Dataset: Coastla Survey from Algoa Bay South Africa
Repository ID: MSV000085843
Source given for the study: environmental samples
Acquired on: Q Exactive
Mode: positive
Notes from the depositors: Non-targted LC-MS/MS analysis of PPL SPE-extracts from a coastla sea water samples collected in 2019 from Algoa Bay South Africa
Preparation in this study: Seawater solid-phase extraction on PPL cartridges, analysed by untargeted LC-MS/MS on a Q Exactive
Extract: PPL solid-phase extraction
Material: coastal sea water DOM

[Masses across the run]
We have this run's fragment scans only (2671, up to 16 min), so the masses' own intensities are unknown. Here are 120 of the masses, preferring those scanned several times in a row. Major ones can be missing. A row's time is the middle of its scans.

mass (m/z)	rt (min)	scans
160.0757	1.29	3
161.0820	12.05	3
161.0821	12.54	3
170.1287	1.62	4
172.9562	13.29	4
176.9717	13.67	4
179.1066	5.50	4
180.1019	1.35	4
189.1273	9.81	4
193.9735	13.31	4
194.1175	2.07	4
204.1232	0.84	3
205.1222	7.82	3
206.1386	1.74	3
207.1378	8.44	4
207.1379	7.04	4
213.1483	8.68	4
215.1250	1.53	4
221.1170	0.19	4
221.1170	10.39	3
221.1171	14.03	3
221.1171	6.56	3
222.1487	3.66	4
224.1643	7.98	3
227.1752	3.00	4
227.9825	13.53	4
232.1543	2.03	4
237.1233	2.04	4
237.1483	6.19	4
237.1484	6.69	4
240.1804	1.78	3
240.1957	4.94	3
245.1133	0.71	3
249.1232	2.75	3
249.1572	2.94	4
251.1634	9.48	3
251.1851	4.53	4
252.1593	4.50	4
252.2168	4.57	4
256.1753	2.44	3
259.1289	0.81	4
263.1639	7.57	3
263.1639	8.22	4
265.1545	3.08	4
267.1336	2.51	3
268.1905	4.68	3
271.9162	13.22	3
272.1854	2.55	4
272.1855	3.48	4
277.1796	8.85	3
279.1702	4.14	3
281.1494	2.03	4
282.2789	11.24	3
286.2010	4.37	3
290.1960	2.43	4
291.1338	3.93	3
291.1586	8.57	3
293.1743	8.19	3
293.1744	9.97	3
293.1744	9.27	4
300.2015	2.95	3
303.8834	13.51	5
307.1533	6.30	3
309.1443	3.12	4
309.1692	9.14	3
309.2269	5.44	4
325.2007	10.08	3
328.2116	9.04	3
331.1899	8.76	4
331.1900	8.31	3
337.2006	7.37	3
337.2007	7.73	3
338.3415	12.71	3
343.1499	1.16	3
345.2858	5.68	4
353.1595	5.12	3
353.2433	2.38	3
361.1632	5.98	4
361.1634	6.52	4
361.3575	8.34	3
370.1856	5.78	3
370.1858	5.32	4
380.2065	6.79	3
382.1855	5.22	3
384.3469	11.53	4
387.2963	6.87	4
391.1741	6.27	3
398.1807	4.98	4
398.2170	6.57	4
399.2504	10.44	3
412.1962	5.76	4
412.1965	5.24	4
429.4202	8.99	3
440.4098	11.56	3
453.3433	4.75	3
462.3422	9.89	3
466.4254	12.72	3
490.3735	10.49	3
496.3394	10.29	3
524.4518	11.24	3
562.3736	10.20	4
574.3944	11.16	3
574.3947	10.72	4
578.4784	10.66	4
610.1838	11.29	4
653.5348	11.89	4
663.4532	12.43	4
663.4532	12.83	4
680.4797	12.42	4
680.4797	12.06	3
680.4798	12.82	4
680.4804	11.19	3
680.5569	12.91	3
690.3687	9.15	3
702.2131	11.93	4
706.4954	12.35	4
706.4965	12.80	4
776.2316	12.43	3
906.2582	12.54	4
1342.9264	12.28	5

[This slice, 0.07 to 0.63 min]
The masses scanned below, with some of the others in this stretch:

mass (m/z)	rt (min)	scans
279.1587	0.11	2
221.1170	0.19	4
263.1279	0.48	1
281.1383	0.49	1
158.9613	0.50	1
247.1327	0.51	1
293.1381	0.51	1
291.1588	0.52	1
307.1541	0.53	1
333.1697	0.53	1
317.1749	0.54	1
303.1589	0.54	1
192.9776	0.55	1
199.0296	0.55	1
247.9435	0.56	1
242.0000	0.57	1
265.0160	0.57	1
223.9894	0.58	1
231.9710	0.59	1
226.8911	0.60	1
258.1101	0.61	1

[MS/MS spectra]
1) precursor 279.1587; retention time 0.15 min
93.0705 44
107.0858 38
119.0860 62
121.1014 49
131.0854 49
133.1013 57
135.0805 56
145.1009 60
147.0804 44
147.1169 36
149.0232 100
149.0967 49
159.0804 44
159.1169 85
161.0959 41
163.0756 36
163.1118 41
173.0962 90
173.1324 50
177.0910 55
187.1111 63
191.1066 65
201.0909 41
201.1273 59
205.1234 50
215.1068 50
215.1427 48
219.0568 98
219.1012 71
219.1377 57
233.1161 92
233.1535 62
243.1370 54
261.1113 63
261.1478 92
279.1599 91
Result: C16H23O4+; most likely C16H22O4 as [M+H]+. No structure assigned. (p = 0.89).
Peak formulas, by exact mass: 93.0705 C7H9+; 107.0858 C8H11+; 119.0860 C9H11+; 131.0854 C10H11+; 135.0805 C9H11O+; 147.0804 C10H11O+; 147.1169 C11H15+; 149.0232 C8H5O3+; 149.0967 C10H13O+; 159.0804 C11H11O+; 159.1169 C12H15+; 161.0959 C11H13O+; 163.0756 C10H11O2+; 163.1118 C11H15O+; 173.0962 C12H13O+; 173.1324 C13H17+; 177.0910 C11H13O2+; 191.1066 C12H15O2+; 201.0909 C13H13O2+; 201.1273 C14H17O+; 205.1234 C13H17O2+; 215.1068 C14H15O2+; 215.1427 C15H19O+; 219.1012 C13H15O3+; 219.1377 C14H19O2+; 233.1535 C15H21O2+; 279.1599 C16H23O4+ (precursor)

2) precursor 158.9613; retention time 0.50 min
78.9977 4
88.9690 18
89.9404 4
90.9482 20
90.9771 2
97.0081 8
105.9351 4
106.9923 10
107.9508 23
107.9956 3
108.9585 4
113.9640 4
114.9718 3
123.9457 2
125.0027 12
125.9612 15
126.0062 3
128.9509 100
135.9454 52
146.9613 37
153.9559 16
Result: Likely salt cluster ion. (p = 0.80)

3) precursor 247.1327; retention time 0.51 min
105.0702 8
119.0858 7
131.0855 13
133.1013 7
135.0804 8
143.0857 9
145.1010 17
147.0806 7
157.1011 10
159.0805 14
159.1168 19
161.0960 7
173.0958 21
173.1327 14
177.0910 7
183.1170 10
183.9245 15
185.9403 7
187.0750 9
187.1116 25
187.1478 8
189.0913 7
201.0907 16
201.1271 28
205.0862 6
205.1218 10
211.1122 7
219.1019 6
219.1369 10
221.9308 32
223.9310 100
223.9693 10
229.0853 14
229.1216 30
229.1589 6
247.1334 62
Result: Ion formula C15H19O3+; adduct and structure open.

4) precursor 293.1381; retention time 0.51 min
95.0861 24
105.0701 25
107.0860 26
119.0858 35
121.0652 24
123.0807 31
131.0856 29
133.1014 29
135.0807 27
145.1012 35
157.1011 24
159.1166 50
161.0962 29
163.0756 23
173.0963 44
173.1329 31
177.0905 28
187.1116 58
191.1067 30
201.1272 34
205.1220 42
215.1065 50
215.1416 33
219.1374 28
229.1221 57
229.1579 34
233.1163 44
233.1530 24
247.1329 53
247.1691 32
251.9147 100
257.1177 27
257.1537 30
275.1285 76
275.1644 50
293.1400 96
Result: Ion formula C16H21O5+; adduct and structure open. (p = 1.00).
Peak formulas, by exact mass: 95.0861 C7H11+; 105.0701 C8H9+; 107.0860 C8H11+; 119.0858 C9H11+; 121.0652 C8H9O+; 123.0807 C8H11O+; 131.0856 C10H11+; 135.0807 C9H11O+; 157.1011 C12H13+; 159.1166 C12H15+; 161.0962 C11H13O+; 163.0756 C10H11O2+; 173.0963 C12H13O+; 173.1329 C13H17+; 177.0905 C11H13O2+; 187.1116 C13H15O+; 191.1067 C12H15O2+; 201.1272 C14H17O+; 205.1220 C13H17O2+; 215.1065 C14H15O2+; 229.1221 C15H17O2+; 247.1329 C15H19O3+; 257.1177 C16H17O3+; 275.1285 C16H19O4+; 293.1400 C16H21O5+ (precursor)

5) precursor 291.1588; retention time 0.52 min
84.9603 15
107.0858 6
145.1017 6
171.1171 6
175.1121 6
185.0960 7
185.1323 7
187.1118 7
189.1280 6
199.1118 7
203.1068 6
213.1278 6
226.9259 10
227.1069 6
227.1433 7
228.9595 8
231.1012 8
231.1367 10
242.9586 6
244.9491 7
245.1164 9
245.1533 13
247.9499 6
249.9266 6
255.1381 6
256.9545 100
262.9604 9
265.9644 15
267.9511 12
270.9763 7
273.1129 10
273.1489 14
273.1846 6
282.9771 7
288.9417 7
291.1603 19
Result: Ion formula C17H23O4+; adduct and structure open. Much of the strong signal is not assigned to this ion.

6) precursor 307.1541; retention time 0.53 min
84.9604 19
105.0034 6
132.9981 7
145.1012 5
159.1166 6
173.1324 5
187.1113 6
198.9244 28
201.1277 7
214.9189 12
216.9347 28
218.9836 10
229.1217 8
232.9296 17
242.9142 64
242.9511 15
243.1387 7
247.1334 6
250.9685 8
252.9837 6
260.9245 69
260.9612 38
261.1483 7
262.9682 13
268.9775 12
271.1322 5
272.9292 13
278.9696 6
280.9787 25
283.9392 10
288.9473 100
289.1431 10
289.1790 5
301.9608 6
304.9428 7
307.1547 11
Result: Ion formula probably C17H23O5+. Much of the strong signal is not assigned to this ion.

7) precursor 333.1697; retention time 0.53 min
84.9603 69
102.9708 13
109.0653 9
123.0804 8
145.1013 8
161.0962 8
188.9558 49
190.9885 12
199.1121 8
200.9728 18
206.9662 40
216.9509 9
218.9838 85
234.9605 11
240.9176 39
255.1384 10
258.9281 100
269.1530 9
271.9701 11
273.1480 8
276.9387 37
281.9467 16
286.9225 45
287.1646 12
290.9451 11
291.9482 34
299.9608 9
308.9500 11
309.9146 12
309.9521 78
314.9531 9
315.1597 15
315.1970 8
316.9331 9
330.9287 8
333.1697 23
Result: Ion formula C19H25O5+; adduct and structure open. A better scan would help confirm this. Much of the strong signal is not assigned to this ion.

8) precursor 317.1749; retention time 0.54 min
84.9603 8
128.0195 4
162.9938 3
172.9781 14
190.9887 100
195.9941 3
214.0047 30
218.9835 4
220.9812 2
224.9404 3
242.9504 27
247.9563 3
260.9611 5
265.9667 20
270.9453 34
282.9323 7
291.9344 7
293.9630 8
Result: Ion formula C19H25O4+; adduct and structure open. A better scan would help confirm this. Much of the strong signal is not assigned to this ion.

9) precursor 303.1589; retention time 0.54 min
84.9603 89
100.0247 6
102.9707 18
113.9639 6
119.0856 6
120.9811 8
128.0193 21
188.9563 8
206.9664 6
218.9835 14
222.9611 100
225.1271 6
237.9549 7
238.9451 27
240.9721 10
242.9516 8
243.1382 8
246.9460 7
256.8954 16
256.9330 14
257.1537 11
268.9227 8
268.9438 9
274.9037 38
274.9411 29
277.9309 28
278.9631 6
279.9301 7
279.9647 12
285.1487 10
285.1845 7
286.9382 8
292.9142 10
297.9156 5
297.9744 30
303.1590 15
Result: Ion formula probably C18H23O4+. Much of the strong signal is not assigned to this ion.

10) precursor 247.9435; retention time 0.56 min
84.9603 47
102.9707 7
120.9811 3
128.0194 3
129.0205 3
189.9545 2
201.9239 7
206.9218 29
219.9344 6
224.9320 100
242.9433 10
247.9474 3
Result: Likely inorganic or metal-containing ion. (p = 0.80)

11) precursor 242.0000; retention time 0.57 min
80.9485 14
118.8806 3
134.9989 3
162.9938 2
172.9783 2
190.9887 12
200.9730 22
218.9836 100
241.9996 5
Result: Likely inorganic or metal-containing ion. (p = 0.80)

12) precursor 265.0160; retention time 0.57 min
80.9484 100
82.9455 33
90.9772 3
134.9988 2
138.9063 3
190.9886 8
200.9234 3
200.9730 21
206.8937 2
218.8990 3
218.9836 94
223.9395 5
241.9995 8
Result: Likely inorganic or metal-containing ion. (p = 0.80)

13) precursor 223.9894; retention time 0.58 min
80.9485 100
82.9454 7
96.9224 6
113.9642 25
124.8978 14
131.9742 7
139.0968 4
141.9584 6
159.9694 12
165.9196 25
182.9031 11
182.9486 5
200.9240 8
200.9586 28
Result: Likely inorganic or metal-containing ion. (p = 0.80)

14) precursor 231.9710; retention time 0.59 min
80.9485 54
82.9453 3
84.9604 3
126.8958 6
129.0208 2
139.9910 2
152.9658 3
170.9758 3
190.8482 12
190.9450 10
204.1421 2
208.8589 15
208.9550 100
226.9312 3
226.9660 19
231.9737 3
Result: Likely inorganic or metal-containing ion. (p = 0.80)

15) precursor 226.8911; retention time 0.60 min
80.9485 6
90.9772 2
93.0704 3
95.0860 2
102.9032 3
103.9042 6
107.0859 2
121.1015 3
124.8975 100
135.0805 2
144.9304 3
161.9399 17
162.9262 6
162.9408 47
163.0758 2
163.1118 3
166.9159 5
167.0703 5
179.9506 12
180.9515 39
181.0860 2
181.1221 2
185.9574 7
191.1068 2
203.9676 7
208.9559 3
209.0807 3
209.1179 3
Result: Likely inorganic or metal-containing ion. (p = 0.80)

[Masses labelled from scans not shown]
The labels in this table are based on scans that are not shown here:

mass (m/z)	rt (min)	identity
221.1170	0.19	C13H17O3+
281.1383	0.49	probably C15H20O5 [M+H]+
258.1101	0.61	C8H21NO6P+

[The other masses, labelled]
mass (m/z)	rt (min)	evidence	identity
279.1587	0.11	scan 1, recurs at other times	probably C16H22O4 [M+H]+ (perhaps background, or a peak's tail)
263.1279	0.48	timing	probably [M+H-H2O]+ of the molecule that gives 281.1383 (C15H20O5)
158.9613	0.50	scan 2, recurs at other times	probably a salt cluster ion (perhaps background, or a peak's tail)
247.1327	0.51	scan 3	probably C15H19O3+
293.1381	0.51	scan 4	C16H21O5+
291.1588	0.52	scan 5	probably C17H23O4+ (the spectrum may be mixed)
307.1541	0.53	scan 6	tentatively C17H23O5+ (the spectrum may be mixed)
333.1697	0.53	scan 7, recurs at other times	probably C19H25O5+ (the spectrum may be mixed) (perhaps background, or a peak's tail)
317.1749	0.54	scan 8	probably C19H25O4+ (the spectrum may be mixed)
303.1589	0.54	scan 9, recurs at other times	tentatively C18H23O4+ (the spectrum may be mixed) (perhaps background, or a peak's tail)
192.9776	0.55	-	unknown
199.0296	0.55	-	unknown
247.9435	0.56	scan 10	probably an inorganic or metal-containing ion
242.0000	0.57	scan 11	probably an inorganic or metal-containing ion
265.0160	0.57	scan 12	probably an inorganic or metal-containing ion
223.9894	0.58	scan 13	probably an inorganic or metal-containing ion
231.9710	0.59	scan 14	probably an inorganic or metal-containing ion
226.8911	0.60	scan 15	probably an inorganic or metal-containing ion

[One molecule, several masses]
- At 0.49 min, 2 masses probably come from one molecule, C15H20O5: 281.1383 [M+H]+ and 263.1279 [M+H-H2O]+.